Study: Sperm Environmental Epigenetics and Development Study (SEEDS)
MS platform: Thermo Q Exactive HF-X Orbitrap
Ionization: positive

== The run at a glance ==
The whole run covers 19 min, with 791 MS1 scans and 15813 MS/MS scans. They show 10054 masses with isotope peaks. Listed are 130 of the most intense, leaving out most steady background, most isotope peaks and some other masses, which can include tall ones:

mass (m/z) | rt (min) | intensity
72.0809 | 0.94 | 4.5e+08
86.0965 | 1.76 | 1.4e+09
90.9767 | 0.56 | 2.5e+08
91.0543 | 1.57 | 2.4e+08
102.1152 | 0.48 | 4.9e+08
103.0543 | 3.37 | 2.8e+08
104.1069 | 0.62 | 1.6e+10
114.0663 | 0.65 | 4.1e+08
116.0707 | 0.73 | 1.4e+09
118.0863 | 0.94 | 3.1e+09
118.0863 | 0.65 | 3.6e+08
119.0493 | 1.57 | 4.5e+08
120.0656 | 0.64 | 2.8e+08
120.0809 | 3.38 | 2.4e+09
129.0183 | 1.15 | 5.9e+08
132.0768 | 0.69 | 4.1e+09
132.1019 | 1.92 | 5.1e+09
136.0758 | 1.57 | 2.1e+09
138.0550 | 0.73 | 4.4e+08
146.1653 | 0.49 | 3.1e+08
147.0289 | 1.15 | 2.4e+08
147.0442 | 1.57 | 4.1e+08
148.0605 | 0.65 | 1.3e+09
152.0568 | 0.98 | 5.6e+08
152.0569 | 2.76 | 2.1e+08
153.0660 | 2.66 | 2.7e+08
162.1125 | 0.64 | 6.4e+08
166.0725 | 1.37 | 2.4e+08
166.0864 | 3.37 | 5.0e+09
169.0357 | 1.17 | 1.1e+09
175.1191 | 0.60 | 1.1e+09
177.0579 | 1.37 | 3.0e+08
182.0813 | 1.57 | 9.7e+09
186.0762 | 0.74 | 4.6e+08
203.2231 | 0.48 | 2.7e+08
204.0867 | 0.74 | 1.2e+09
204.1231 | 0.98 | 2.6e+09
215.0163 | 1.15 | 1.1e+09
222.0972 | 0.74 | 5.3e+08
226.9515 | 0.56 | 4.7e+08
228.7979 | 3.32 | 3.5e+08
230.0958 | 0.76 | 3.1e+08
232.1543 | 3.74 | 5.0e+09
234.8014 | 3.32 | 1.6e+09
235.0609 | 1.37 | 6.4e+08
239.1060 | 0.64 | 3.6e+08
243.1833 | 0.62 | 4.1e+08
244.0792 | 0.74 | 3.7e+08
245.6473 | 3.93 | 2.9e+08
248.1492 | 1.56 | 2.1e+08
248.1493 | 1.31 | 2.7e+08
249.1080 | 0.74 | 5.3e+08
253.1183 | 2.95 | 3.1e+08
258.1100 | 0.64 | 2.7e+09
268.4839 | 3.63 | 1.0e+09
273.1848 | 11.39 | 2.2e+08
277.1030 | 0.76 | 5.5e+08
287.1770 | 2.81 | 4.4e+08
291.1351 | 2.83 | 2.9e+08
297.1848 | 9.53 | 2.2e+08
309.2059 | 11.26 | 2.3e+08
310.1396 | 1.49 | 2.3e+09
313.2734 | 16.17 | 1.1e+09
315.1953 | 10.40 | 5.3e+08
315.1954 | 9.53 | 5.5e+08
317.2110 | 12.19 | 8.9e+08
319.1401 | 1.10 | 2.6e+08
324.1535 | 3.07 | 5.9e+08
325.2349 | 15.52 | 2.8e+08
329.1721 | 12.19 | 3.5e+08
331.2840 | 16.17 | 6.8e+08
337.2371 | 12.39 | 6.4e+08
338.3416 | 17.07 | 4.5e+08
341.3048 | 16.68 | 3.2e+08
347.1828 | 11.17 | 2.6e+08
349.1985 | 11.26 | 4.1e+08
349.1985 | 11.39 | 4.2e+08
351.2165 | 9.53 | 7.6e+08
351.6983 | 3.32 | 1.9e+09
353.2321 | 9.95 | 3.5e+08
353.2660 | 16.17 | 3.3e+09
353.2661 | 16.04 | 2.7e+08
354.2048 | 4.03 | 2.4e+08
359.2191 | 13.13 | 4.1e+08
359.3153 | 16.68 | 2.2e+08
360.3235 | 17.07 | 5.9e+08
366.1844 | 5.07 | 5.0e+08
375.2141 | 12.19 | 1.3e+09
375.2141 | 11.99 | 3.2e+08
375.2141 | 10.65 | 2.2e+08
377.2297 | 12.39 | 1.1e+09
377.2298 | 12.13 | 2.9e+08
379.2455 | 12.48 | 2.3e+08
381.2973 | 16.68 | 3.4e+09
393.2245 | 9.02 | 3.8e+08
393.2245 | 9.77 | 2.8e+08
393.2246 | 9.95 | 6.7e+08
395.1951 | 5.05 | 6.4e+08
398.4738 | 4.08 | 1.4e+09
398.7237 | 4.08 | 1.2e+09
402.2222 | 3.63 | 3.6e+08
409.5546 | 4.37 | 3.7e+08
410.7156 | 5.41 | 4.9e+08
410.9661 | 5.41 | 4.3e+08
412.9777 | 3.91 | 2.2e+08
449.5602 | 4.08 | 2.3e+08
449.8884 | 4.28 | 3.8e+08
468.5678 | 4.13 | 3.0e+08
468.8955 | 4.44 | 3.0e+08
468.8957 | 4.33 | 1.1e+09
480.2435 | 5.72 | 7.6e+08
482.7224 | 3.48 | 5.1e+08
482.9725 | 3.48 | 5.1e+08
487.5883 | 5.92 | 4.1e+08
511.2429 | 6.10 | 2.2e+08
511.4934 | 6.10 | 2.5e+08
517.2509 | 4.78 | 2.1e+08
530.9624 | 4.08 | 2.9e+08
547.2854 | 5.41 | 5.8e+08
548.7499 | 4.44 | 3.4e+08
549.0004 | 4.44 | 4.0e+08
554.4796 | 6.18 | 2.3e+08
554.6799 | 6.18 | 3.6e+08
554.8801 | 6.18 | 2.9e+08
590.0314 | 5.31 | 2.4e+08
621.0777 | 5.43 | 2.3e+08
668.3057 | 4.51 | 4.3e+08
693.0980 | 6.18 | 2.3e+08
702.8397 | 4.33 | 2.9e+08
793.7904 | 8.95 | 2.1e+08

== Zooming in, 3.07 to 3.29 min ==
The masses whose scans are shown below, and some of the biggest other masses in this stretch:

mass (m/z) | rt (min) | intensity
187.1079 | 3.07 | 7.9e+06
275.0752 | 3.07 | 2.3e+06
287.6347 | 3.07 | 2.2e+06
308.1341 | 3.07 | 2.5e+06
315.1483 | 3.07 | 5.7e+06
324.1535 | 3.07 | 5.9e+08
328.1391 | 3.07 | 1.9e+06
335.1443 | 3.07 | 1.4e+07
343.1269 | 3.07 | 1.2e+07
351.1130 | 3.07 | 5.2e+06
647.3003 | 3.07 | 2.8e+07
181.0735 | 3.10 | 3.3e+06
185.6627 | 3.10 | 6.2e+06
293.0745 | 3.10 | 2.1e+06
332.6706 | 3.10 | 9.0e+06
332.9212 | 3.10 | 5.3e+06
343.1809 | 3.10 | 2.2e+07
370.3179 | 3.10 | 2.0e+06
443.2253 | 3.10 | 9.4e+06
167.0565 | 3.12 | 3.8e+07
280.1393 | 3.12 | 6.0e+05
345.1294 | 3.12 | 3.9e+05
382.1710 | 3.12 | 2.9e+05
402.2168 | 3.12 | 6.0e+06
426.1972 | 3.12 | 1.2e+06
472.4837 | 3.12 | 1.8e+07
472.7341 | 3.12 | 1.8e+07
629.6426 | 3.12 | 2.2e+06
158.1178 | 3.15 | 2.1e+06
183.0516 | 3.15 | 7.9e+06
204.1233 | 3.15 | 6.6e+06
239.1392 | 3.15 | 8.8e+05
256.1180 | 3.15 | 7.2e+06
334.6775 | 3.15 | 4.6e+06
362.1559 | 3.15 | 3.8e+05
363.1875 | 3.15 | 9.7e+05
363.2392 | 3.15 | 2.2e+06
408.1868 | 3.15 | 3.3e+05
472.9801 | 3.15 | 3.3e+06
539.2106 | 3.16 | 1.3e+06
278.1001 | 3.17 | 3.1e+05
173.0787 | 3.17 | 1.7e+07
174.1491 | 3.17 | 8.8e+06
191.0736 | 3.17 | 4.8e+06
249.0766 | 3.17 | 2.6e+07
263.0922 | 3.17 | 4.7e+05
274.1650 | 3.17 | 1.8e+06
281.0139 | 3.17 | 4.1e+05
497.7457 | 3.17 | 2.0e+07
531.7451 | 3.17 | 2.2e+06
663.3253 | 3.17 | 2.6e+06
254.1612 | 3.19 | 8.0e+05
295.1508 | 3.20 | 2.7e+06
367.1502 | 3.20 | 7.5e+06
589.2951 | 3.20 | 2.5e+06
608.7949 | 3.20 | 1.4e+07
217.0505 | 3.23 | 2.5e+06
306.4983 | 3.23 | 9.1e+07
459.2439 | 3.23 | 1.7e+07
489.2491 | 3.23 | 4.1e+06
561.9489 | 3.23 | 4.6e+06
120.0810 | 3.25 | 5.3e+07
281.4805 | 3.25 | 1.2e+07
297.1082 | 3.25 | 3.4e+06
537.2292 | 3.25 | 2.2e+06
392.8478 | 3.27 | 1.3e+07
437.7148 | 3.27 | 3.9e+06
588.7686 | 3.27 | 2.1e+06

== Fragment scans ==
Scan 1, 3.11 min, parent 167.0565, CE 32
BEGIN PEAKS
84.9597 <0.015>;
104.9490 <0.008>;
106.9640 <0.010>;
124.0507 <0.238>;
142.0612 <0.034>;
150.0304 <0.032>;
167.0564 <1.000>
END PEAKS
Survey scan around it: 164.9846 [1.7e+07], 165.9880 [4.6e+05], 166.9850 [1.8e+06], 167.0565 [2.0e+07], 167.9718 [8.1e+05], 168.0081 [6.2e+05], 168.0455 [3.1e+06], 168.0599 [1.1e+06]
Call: Ion C6H7N4O2+, likely [M+H]+ of C6H6N4O2; structure open. Estimated probability 0.96.
Peak assignments:
m/z 167.0564 C6H7N4O2+ precursor
m/z 150.0304 C6H4N3O2+ loss of NH3
m/z 124.0507 C5H6N3O+ loss of HNCO
Candidates for C6H6N4O2 [M+H]+, with the chance of each:
7-methylxanthine, Cn1cnc2nc(O)nc(O)c21 0.25
8-Methylxanthine, Cc1nc2[nH]c(=O)[nH]c(=O)c2[nH]1 0.09
9-Methylxanthine, Cn1cnc2c(=O)[nH]c(=O)[nH]c21 0.05
5-amino-3-methylimidazo[4,5-d][1,3]oxazin-7-one, Cn1cnc2c(=O)oc(N)nc21 0.03
other 0.58

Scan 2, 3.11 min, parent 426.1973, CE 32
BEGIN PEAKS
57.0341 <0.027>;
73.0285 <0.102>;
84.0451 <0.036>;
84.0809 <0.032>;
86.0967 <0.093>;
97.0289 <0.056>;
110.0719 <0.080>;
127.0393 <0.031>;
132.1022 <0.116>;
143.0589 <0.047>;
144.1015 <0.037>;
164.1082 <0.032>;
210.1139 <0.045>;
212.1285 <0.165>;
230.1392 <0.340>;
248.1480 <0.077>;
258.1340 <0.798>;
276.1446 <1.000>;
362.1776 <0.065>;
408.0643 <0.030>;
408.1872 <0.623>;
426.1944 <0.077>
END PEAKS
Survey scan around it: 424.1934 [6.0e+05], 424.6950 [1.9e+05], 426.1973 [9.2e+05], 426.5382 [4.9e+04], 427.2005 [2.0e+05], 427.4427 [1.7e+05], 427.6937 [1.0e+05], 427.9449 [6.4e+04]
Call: Ion C17H32NO11+, likely [M+H]+ of C17H31NO11; structure open. Estimated probability 0.99.
Peak assignments:
m/z 426.1944 C17H32NO11+ precursor
m/z 408.1872 C17H30NO10+ loss of H2O
m/z 276.1446 C12H22NO6+
m/z 258.1340 C12H20NO5+
m/z 230.1392 C11H20NO4+
m/z 212.1285 C11H18NO3+
m/z 132.1022 C6H14NO2+
m/z 97.0289 C5H5O2+
m/z 86.0967 C5H12N+
m/z 73.0285 C3H5O2+

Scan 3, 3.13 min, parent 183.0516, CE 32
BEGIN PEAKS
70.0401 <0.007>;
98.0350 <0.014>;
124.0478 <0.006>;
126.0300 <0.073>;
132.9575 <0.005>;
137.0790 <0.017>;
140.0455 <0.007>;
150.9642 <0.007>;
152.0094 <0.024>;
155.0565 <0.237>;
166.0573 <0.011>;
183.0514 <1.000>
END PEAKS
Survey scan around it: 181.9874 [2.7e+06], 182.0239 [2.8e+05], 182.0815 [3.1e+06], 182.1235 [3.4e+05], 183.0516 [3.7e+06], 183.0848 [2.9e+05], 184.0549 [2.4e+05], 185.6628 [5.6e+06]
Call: Ion C6H7N4O3+, likely [M+H]+ of C6H6N4O3; structure open. Estimated probability 0.98.
Peak assignments:
m/z 183.0514 C6H7N4O3+ precursor
m/z 155.0565 C5H7N4O2+ loss of CO
m/z 126.0300 C4H4N3O2+ loss of C2H3NO
m/z 98.0350 C3H4N3O+ loss of C3H3NO2
Candidates for C6H6N4O3 [M+H]+, with the chance of each:
1-methyluric acid, Cn1c(=O)[nH]c2[nH]c(=O)[nH]c2c1=O 0.36
3-methyl-4,9-dihydropurine-2,6,8-trione, CN1C(=O)NC(=O)C2=NC(=O)NC21 0.28
CN1C(=O)NC(=N)C(=NC=O)C1=O 0.17
2-methoxy-7,9-dihydro-1H-purine-6,8-dione, COc1nc2[nH]c(=O)[nH]c2c(=O)[nH]1 0.08
other 0.11

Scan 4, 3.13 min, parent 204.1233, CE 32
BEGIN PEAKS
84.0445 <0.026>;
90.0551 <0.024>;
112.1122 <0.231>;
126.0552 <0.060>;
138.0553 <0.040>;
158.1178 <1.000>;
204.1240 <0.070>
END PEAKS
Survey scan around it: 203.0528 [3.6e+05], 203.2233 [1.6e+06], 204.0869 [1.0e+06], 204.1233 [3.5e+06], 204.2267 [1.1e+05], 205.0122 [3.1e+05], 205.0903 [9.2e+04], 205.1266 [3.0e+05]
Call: The ion is C9H18NO4+. Estimated probability 1.00.
Peak assignments:
m/z 204.1240 C9H18NO4+ precursor
m/z 158.1178 C8H16NO2+ loss of CH2O2
m/z 126.0552 C6H8NO2+
m/z 112.1122 C7H14N+ loss of C2H4O4

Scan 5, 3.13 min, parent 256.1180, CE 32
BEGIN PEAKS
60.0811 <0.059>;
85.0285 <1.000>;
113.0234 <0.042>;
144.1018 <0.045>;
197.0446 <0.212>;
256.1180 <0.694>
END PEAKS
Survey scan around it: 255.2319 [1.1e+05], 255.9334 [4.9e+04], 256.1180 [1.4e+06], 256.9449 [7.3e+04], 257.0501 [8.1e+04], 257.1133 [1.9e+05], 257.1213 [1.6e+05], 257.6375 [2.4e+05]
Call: The ion is C12H18NO5+. Estimated probability 0.99.
Peak assignments:
m/z 256.1180 C12H18NO5+ precursor
m/z 197.0446 C9H9O5+ loss of C3H9N
m/z 144.1018 C7H14NO2+
m/z 113.0234 C5H5O3+
m/z 85.0285 C4H5O2+
m/z 60.0811 C3H10N+

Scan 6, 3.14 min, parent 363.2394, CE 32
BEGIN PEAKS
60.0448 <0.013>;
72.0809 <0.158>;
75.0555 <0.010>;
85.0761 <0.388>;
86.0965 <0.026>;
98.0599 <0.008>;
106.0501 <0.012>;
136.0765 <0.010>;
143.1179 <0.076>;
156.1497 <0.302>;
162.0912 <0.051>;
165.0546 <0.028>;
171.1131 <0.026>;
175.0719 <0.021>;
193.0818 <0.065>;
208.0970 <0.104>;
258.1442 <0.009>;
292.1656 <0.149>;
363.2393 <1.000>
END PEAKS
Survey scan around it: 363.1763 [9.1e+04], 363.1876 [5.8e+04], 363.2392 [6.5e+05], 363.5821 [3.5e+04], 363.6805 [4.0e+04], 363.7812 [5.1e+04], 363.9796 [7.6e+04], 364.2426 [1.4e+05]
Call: Formula candidates: C19H31N4O3+, score 0.77. Top candidate: [M+H]+ of C19H30N4O3. Assuming C19H31N4O3+: assigned product ions: 292.1656 C15H22N3O3+, 208.0970 C11H14NO3+, 171.1131 C8H15N2O2+, 165.0546 C9H9O3+, 162.0912 C10H12NO+, 156.1497 C8H18N3+, 143.1179 C7H15N2O+, 86.0965 C5H12N+, 85.0761 C4H9N2+, 72.0809 C4H10N+.

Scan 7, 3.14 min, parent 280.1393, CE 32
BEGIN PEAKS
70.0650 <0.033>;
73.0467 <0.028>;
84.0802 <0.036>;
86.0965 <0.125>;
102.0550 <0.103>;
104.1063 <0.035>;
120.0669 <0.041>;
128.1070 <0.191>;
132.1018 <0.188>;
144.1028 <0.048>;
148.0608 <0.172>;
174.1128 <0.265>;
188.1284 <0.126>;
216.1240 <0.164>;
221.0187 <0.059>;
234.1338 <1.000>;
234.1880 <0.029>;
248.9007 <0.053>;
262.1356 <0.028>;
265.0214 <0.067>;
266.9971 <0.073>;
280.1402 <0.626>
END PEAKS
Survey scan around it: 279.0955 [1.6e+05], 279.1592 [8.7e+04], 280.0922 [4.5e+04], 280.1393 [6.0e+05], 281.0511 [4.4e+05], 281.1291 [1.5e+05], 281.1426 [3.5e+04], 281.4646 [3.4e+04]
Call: Ion C11H22NO7+, likely [M+H]+ of C11H21NO7; structure open. Estimated probability 0.99.
Peak assignments:
m/z 280.1402 C11H22NO7+ precursor
m/z 234.1338 C10H20NO5+ loss of CH2O2
m/z 216.1240 C10H18NO4+ loss of CH2O2 + H2O
m/z 188.1284 C9H18NO3+ loss of C2H4O4
m/z 174.1128 C8H16NO3+
m/z 148.0608 C5H10NO4+
m/z 144.1028 C7H14NO2+
m/z 132.1018 C6H14NO2+
m/z 128.1070 C7H14NO+
m/z 102.0550 C4H8NO2+
m/z 86.0965 C5H12N+

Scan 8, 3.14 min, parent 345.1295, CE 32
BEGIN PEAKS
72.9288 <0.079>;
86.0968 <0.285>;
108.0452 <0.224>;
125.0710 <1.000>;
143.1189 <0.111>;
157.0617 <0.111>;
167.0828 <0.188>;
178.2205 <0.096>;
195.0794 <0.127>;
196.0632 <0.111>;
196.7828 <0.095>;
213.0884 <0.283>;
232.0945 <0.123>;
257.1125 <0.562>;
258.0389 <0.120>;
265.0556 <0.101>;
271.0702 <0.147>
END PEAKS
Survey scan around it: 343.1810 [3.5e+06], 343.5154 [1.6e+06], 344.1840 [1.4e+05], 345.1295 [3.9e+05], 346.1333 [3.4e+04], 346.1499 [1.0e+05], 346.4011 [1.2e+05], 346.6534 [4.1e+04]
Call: The ion is C14H21N2O8+. Estimated probability 0.94.
Peak assignments:
m/z 257.1125 C11H17N2O5+ loss of C3H4O3
m/z 196.0632 C12H8N2O+•
m/z 157.0617 C6H9N2O3+
m/z 143.1189 C7H15N2O+
m/z 125.0710 C6H9N2O+
m/z 108.0452 C6H6NO+
m/z 86.0968 C5H12N+

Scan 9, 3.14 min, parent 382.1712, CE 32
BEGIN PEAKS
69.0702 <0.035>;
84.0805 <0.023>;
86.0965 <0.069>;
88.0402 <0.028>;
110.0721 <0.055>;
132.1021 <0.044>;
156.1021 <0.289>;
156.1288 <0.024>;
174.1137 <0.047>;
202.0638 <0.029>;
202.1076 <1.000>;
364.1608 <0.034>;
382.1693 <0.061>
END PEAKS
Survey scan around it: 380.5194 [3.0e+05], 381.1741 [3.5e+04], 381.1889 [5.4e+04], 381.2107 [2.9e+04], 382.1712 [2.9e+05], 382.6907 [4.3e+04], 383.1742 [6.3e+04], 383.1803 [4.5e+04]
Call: Ion C15H28NO10+, likely [M+H]+ of C15H27NO10; structure open. Estimated probability 0.91.
Peak assignments:
m/z 382.1693 C15H28NO10+ precursor
m/z 202.1076 C9H16NO4+
m/z 174.1137 C8H16NO3+
m/z 156.1021 C8H14NO2+
m/z 132.1021 C6H14NO2+
m/z 86.0965 C5H12N+

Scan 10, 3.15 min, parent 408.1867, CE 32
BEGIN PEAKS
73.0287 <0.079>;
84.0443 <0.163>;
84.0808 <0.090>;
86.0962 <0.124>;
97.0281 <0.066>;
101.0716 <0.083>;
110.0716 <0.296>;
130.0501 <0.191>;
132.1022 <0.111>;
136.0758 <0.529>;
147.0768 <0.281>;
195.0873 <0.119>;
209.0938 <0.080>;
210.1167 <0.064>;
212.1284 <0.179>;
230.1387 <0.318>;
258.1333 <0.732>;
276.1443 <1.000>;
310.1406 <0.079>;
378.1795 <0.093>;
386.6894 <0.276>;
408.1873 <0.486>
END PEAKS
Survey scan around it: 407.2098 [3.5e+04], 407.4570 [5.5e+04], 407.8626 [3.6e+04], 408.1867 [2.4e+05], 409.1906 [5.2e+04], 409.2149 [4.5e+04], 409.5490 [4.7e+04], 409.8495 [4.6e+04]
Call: Elutes with scan 2, and the two masses fit one molecule, C17H31NO11, as [M+H]+ there and [M+H-H2O]+ here. The ion is then C17H30NO10+.
Peak assignments:
m/z 408.1873 C17H30NO10+ precursor
m/z 276.1443 C12H22NO6+
m/z 258.1333 C12H20NO5+
m/z 230.1387 C11H20NO4+
m/z 212.1284 C11H18NO3+
m/z 195.0873 C7H15O6+
m/z 136.0758 C8H10NO+
m/z 132.1022 C6H14NO2+
m/z 130.0501 C5H8NO3+
m/z 97.0281 C5H5O2+
m/z 86.0962 C5H12N+
m/z 84.0808 C5H10N+
m/z 84.0443 C4H6NO+
m/z 73.0287 C3H5O2+

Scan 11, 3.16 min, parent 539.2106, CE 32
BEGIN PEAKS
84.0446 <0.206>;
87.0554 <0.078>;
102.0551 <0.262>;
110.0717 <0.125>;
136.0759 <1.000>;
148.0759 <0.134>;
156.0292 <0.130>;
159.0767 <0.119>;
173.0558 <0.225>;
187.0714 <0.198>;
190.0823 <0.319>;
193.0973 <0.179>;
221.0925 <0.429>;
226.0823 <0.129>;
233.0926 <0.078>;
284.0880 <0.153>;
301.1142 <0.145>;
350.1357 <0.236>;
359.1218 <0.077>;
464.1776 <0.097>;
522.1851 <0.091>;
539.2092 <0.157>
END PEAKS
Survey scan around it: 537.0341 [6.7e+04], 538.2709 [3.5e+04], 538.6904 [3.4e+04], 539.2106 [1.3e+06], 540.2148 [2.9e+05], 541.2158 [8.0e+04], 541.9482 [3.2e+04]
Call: Ion C22H31N6O10+, likely [M+H]+ of C22H30N6O10; structure open. Estimated probability 0.99.
Peak assignments:
m/z 539.2092 C22H31N6O10+ precursor
m/z 522.1851 C22H28N5O10+ loss of NH3
m/z 464.1776 C20H26N5O8+ loss of C2H5NO2
m/z 350.1357 C16H20N3O6+
m/z 284.0880 C11H14N3O6+
m/z 233.0926 C12H13N2O3+
m/z 226.0823 C9H12N3O4+
m/z 221.0925 C11H13N2O3+
m/z 193.0973 C10H13N2O2+
m/z 190.0823 C6H12N3O4+
m/z 187.0714 C7H11N2O4+
m/z 173.0558 C6H9N2O4+
m/z 159.0767 C6H11N2O3+
m/z 156.0292 C6H6NO4+
m/z 148.0759 C9H10NO+
m/z 136.0759 C8H10NO+
m/z 110.0717 C5H8N3+
m/z 102.0551 C4H8NO2+
m/z 87.0554 C3H7N2O+
m/z 84.0446 C4H6NO+
Candidates for C22H30N6O10 [M+H]+, with the chance of each:
NC(=O)CC(NC(=O)C(CCC(=O)O)NC(=O)CNC(=O)C(N)Cc1ccc(O)cc1)C(=O)NCC(=O)O (in silico) 0.19
other 0.81

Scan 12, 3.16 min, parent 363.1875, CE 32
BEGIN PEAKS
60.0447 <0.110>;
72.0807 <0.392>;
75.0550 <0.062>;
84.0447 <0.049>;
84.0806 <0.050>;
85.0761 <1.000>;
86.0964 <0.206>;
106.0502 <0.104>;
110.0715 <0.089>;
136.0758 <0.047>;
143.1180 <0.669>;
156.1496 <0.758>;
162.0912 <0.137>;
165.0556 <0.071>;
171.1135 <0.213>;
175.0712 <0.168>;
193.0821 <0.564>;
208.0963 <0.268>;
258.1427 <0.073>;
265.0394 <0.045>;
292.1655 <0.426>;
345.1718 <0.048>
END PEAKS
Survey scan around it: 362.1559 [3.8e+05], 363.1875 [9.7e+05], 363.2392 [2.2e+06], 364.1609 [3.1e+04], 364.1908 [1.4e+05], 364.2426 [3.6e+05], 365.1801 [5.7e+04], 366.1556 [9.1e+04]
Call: Ion formula probably C14H27N4O7+. Another ion of the same compound would help confirm this. Estimated probability 0.87. The spectrum may be mixed.
Peak assignments:
m/z 208.0963 C11H14NO3+
m/z 193.0821 C6H13N2O5+
m/z 175.0712 C6H11N2O4+
m/z 171.1135 C8H15N2O2+
m/z 165.0556 C9H9O3+
m/z 162.0912 C10H12NO+
m/z 156.1496 C8H18N3+
m/z 143.1180 C7H15N2O+
m/z 136.0758 C8H10NO+
m/z 110.0715 C5H8N3+
m/z 106.0502 C3H8NO3+
m/z 86.0964 C5H12N+
m/z 85.0761 C4H9N2+
m/z 84.0806 C5H10N+
m/z 84.0447 C4H6NO+
m/z 75.0550 C2H7N2O+
m/z 72.0807 C4H10N+
m/z 60.0447 C2H6NO+

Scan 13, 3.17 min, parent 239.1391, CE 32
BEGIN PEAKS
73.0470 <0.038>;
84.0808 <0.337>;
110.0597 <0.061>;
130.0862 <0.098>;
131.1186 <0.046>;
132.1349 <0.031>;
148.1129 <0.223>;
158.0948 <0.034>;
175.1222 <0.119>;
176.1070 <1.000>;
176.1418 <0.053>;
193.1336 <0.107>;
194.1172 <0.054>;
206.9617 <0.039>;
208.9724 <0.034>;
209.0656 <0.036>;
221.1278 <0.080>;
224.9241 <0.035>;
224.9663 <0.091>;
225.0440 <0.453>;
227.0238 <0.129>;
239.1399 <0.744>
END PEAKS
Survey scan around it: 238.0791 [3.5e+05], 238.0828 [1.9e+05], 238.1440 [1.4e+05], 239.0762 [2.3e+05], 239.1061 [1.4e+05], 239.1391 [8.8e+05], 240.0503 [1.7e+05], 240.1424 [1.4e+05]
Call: The ion is C12H19N2O3+. Estimated probability 0.94.
Peak assignments:
m/z 239.1399 C12H19N2O3+ precursor
m/z 221.1278 C12H17N2O2+ loss of H2O
m/z 194.1172 C11H16NO2+ loss of CH3NO
m/z 193.1336 C11H17N2O+ loss of CH2O2
m/z 176.1070 C11H14NO+ loss of CH5NO2
m/z 175.1222 C11H15N2+ loss of CH2O2 + H2O
m/z 148.1129 C10H14N+ loss of C2H5NO3
m/z 131.1186 C6H15N2O+
m/z 130.0862 C6H12NO2+
m/z 110.0597 C6H8NO+
m/z 84.0808 C5H10N+

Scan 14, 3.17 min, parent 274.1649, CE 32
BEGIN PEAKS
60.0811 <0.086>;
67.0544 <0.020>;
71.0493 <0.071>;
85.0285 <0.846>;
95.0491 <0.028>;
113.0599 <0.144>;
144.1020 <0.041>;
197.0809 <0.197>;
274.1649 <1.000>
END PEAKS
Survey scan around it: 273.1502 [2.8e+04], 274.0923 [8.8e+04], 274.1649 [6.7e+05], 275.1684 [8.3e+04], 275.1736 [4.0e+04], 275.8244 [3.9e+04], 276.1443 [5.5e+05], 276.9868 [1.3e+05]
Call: acylcarnitine; CAR 6:1;O; C13H23NO5; [M+H]+.
Peak assignments:
m/z 274.1649 C13H24NO5+ precursor
m/z 197.0809 C10H13O4+
m/z 144.1020 C7H14NO2+
m/z 113.0599 C6H9O2+
m/z 85.0285 C4H5O2+
m/z 71.0493 C4H7O+
m/z 60.0811 C3H10N+

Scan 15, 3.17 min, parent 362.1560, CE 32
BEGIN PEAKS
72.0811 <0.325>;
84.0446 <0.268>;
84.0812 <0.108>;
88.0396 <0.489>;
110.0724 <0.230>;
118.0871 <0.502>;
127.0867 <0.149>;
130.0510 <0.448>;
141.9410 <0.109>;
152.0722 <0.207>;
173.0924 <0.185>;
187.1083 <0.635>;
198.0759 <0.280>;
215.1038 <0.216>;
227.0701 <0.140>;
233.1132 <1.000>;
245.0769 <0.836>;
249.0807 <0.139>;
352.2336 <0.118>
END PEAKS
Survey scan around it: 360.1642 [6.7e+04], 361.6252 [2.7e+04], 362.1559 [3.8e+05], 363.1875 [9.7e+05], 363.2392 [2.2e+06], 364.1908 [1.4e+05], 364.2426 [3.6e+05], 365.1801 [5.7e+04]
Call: Ion C14H24N3O8+, likely [M+H]+ of C14H23N3O8; structure open. Estimated probability 1.00. Class: Carboxylic acids and derivatives.
Peak assignments:
m/z 245.0769 C9H13N2O6+
m/z 233.1132 C9H17N2O5+
m/z 227.0701 C12H9N3O2+•
m/z 215.1038 C9H15N2O4+
m/z 198.0759 C9H12NO4+
m/z 187.1083 C8H15N2O3+
m/z 173.0924 C7H13N2O3+
m/z 130.0510 C5H8NO3+
m/z 127.0867 C6H11N2O+
m/z 118.0871 C5H12NO2+
m/z 88.0396 C3H6NO2+
m/z 84.0812 C5H10N+
m/z 84.0446 C4H6NO+
m/z 72.0811 C4H10N+
Candidates for C14H23N3O8 [M+H]+, with the chance of each:
CC(C)C(NC(=O)C(CC(=O)O)NC(=O)CCC(N)C(=O)O)C(=O)O (in silico) 0.11
other 0.89

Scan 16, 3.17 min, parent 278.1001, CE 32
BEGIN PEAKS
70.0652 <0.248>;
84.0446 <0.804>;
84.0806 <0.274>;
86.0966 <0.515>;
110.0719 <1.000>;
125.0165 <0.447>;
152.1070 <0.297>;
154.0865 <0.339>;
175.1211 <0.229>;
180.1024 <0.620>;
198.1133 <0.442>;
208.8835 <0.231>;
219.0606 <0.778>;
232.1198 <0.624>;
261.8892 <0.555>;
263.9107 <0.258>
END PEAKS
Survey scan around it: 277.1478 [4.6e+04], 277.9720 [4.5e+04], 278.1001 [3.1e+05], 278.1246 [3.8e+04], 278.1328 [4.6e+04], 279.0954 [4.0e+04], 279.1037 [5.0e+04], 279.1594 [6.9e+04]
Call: Tentatively 2-furoylcarnitine, C[N+](C)(C)CC(CC(=O)[O-])OC(=O)c1ccco1 (C12H17NO5, [M+Na]+). Another ion of the same compound would help confirm this. Estimated probability 0.60.
Peak assignments:
m/z 198.1133 C10H16NO3+ loss of C2HNaO2
m/z 180.1024 C10H14NO2+ loss of C2H3NaO3
m/z 154.0865 C8H12NO2+
m/z 152.1070 C9H14NO+
m/z 86.0966 C5H12N+
m/z 84.0806 C5H10N+
m/z 84.0446 C4H6NO+
m/z 70.0652 C4H8N+

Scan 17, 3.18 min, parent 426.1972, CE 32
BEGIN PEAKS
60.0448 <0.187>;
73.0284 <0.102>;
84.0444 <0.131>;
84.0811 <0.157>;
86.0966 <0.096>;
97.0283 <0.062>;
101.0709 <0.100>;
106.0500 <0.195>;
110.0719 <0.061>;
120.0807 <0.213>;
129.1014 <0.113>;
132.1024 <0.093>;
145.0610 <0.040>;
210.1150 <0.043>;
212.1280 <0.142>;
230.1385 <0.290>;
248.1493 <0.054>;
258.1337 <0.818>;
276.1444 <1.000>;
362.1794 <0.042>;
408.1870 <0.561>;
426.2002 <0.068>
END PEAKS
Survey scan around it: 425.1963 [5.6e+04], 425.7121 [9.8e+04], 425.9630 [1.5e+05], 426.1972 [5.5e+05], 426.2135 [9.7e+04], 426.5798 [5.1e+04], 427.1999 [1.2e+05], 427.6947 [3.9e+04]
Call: Ion C17H32NO11+, likely [M+H]+ of C17H31NO11; structure open. Estimated probability 0.96.
Peak assignments:
m/z 426.2002 C17H32NO11+ precursor
m/z 408.1870 C17H30NO10+ loss of H2O
m/z 276.1444 C12H22NO6+
m/z 258.1337 C12H20NO5+
m/z 248.1493 C11H22NO5+
m/z 230.1385 C11H20NO4+
m/z 212.1280 C11H18NO3+
m/z 132.1024 C6H14NO2+
m/z 120.0807 C8H10N+
m/z 106.0500 C3H8NO3+
m/z 97.0283 C5H5O2+
m/z 86.0966 C5H12N+
m/z 84.0811 C5H10N+
m/z 84.0444 C4H6NO+
m/z 73.0284 C3H5O2+
m/z 60.0448 C2H6NO+

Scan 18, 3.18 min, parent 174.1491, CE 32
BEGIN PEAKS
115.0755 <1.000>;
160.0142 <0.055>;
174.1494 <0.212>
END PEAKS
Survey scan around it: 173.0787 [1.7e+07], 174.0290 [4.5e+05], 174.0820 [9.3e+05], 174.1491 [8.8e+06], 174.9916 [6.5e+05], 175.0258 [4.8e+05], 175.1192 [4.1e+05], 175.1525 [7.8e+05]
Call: Tentatively Butyrylcholine, CCCC(=O)OCC[N+](C)(C)C (C9H20NO2, [M]+). Estimated probability 0.56.
Peak assignments:
m/z 174.1494 C9H20NO2+ precursor
m/z 115.0755 C6H11O2+ loss of C3H9N
Candidates for C9H20NO2 [M]+, with the chance of each:
Butyrylcholine, CCCC(=O)OCC[N+](C)(C)C 0.56
trimethyl-[2-(2-methylpropanoyloxy)ethyl]azanium, CC(C)C(=O)OCC[N+](C)(C)C 0.16
other 0.28

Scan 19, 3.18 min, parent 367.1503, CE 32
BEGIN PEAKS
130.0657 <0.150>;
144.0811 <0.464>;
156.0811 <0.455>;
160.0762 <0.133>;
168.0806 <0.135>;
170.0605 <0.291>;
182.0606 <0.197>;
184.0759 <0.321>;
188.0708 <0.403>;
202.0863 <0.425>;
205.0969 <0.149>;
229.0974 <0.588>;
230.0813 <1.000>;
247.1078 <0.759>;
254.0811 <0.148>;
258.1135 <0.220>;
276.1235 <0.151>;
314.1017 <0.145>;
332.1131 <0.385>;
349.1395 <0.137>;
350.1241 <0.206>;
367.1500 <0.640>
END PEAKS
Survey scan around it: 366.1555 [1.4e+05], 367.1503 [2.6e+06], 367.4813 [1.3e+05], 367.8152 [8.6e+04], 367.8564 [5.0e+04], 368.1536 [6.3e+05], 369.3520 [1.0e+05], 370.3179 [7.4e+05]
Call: Formula candidates: C17H23N2O7+, score 0.93. Top candidate: [M+H]+ of C17H22N2O7. Assuming C17H23N2O7+: assigned product ions: 350.1241 C17H20NO7+, 349.1395 C17H21N2O6+, 332.1131 C17H18NO6+, 314.1017 C17H16NO5+, 276.1235 C15H18NO4+, 258.1135 C15H16NO3+, 254.0811 C15H12NO3+, 247.1078 C13H15N2O3+, 230.0813 C13H12NO3+, 229.0974 C13H13N2O2+, 205.0969 C11H13N2O2+, 202.0863 C12H12NO2+, 188.0708 C11H10NO2+, 184.0759 C12H10NO+, 182.0606 C12H8NO+, 170.0605 C11H8NO+, 168.0806 C12H10N+, 160.0762 C10H10NO+, 156.0811 C11H10N+, 144.0811 C10H10N+, 130.0657 C9H8N+. Precursor loses NH3 to 350.1241, H2O to 349.1395, H2O + NH3 to 332.1131, C6H10O5 to 205.0969.

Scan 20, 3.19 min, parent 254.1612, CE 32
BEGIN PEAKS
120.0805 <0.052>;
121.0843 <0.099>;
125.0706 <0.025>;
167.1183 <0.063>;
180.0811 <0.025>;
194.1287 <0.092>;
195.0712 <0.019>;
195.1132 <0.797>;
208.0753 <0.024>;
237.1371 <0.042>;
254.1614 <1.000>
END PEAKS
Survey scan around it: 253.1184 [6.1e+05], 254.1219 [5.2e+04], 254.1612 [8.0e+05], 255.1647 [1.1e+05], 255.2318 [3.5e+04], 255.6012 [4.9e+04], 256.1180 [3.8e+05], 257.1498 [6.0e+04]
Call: Tentatively Verpacamide A, NC(N)=NCCCC1NC(=O)C2CCCN2C1=O or a related isomer (C11H19N5O2, [M+H]+). Estimated probability 0.59.
Peak assignments:
m/z 254.1614 C11H20N5O2+ precursor
m/z 195.1132 C10H15N2O2+ loss of CH5N3
m/z 194.1287 C10H16N3O+ loss of CH4N2O
m/z 167.1183 C9H15N2O+ loss of C2H5N3O
m/z 120.0805 C8H10N+

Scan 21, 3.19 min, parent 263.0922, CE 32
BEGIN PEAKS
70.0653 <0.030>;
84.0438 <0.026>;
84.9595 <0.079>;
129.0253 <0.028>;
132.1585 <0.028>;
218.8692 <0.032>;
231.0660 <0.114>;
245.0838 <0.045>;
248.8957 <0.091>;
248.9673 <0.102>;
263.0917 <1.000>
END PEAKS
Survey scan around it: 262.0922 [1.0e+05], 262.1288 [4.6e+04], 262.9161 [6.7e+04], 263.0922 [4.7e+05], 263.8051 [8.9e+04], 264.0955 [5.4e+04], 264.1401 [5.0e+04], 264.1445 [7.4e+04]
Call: Precursor loses CH4O to 231.0660. Small ions: 70.0653 C4H8N+.

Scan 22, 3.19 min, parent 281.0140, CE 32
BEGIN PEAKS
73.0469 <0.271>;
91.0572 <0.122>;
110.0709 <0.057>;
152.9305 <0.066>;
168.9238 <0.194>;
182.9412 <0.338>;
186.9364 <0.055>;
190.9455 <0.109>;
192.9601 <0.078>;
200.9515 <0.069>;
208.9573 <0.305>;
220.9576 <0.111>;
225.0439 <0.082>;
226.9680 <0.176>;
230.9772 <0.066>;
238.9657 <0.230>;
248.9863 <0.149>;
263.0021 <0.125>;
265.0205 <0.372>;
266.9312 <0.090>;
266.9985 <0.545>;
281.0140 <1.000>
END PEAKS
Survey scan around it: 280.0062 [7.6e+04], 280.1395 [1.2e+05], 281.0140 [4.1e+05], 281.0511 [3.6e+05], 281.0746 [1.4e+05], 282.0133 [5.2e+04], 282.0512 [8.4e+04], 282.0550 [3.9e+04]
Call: Reads as inorganic or metal-containing ion. Estimated probability 0.80. The spectrum may be mixed.

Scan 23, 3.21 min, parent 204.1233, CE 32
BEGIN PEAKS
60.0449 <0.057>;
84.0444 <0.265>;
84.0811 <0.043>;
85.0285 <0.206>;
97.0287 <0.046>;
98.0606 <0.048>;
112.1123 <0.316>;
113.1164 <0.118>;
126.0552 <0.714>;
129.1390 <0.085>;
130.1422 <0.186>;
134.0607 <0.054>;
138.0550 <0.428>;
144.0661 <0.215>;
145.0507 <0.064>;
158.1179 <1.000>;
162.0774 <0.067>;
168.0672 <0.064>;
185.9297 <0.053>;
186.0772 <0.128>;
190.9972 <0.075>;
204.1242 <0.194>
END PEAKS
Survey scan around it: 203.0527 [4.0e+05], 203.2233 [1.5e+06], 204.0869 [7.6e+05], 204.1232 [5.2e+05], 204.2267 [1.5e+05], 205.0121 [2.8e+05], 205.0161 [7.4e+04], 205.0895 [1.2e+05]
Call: The ion is C9H18NO4+. Estimated probability 1.00.
Peak assignments:
m/z 204.1242 C9H18NO4+ precursor
m/z 158.1179 C8H16NO2+ loss of CH2O2
m/z 144.0661 C6H10NO3+ loss of C3H8O
m/z 138.0550 C7H8NO2+
m/z 134.0607 C8H8NO+
m/z 126.0552 C6H8NO2+
m/z 112.1123 C7H14N+ loss of C2H4O4
m/z 98.0606 C5H8NO+
m/z 97.0287 C5H5O2+
m/z 85.0285 C4H5O2+
m/z 84.0811 C5H10N+
m/z 84.0444 C4H6NO+
m/z 60.0449 C2H6NO+

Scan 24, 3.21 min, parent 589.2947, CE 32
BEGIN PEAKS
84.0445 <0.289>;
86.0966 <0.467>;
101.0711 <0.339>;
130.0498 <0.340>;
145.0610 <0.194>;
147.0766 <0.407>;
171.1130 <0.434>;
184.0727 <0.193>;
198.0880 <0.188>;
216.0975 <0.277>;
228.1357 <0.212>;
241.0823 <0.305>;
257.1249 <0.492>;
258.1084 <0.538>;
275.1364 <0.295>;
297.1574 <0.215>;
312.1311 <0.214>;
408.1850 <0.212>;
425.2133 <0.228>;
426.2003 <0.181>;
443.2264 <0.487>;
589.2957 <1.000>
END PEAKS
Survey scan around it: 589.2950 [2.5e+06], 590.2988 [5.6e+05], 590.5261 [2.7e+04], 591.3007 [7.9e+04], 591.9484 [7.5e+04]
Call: Formula candidates: C23H41N8O10+, score 0.23. Small ions: 171.1130 C8H15N2O2+, 147.0766 C5H11N2O3+, 145.0610 C5H9N2O3+, 130.0498 C5H8NO3+, 101.0711 C4H9N2O+, 86.0966 C5H12N+, 84.0445 C4H6NO+.

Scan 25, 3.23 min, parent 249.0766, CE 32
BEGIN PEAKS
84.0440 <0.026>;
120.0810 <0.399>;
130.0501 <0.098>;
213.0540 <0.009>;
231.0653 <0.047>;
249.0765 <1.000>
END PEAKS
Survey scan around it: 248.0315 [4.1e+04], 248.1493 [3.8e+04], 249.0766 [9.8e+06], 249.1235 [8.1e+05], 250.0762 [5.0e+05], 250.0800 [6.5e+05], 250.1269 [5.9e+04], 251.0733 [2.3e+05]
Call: Precursor loses H2O to 231.0653. Small ions: 130.0501 C5H8NO3+, 84.0440 C4H6NO+.

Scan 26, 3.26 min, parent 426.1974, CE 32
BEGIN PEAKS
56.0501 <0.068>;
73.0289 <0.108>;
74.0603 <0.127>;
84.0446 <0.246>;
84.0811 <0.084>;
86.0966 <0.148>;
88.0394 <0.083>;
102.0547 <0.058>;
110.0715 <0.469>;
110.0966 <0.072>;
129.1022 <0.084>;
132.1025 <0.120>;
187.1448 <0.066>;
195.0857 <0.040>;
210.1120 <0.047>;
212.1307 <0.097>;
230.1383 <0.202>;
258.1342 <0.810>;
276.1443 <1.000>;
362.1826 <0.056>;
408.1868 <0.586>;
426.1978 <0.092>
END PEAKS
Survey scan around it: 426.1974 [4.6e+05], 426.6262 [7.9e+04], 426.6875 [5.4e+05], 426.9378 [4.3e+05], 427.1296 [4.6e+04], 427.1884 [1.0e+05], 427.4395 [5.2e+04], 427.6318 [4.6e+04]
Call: Ion C17H32NO11+, likely [M+H]+ of C17H31NO11; structure open. Estimated probability 0.96.
Peak assignments:
m/z 426.1978 C17H32NO11+ precursor
m/z 408.1868 C17H30NO10+ loss of H2O
m/z 362.1826 C16H28NO8+ loss of CH2O2 + H2O
m/z 276.1443 C12H22NO6+
m/z 258.1342 C12H20NO5+
m/z 230.1383 C11H20NO4+
m/z 210.1120 C11H16NO3+
m/z 195.0857 C7H15O6+
m/z 132.1025 C6H14NO2+
m/z 110.0966 C7H12N+
m/z 102.0547 C4H8NO2+
m/z 88.0394 C3H6NO2+
m/z 86.0966 C5H12N+
m/z 84.0811 C5H10N+
m/z 84.0446 C4H6NO+
m/z 74.0603 C3H8NO+
m/z 73.0289 C3H5O2+
m/z 56.0501 C3H6N+

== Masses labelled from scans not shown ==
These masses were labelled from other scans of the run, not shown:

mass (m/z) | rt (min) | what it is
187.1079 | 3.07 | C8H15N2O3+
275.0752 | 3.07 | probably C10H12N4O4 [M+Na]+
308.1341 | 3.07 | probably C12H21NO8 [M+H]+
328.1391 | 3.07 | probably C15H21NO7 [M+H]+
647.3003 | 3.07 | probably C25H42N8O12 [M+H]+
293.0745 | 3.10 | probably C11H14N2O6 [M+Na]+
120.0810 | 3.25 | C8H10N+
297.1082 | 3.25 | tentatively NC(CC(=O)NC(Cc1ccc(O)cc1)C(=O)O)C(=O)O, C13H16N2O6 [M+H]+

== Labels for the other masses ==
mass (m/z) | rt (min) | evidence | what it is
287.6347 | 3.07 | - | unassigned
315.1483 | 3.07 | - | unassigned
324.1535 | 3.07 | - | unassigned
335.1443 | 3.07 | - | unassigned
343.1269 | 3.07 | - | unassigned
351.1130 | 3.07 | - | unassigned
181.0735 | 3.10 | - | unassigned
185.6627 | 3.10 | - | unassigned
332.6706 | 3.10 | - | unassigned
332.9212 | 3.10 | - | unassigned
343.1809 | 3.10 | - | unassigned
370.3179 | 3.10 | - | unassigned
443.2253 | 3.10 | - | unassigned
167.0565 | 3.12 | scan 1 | probably C6H6N4O2 [M+H]+
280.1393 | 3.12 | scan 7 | probably C11H21NO7 [M+H]+
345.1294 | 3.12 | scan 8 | C14H21N2O8+
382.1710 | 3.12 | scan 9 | probably C15H27NO10 [M+H]+
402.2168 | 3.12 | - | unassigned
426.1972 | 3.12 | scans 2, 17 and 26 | probably C17H31NO11 [M+H]+
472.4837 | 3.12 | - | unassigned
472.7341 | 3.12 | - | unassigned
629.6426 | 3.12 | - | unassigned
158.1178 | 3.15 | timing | probably an in-source fragment of the molecule that gives 204.1233 (C9H18NO4+)
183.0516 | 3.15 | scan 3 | probably C6H6N4O3 [M+H]+
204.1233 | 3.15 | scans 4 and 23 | C9H18NO4+
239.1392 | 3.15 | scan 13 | C12H19N2O3+
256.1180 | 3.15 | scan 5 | C12H18NO5+
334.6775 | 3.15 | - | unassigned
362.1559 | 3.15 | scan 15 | probably C14H23N3O8 [M+H]+
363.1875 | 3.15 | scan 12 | tentatively C14H27N4O7+ (the spectrum may be mixed)
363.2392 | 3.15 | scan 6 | unassigned
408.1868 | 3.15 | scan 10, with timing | probably [M+H-H2O]+ of the molecule that gives 426.1972 (C17H31NO11)
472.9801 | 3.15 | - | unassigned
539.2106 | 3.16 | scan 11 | probably C22H30N6O10 [M+H]+
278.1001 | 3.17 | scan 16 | tentatively 2-furoylcarnitine, C12H17NO5 [M+Na]+
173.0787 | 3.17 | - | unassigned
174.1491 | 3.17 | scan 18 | tentatively Butyrylcholine, C9H20NO2 [M]+
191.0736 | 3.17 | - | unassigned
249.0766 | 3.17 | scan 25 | unassigned
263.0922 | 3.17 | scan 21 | unassigned
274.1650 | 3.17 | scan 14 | CAR 6:1;O, C13H23NO5 [M+H]+
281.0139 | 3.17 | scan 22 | probably an inorganic or metal-containing ion
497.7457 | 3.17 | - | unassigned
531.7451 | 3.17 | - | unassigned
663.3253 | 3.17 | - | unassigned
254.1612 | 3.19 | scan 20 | tentatively Verpacamide A or an isomer, C11H19N5O2 [M+H]+
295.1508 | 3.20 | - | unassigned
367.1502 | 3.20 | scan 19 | unassigned
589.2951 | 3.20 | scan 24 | unassigned
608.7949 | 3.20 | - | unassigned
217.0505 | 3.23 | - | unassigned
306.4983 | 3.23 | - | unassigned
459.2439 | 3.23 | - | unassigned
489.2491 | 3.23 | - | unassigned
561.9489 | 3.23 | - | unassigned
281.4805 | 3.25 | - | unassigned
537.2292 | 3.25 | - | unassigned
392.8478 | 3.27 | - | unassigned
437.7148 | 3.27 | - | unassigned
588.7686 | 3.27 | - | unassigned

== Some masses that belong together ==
- At 3.12 min, 2 masses probably come from one molecule, C17H31NO11: 426.1972 [M+H]+ and 408.1868 [M+H-H2O]+.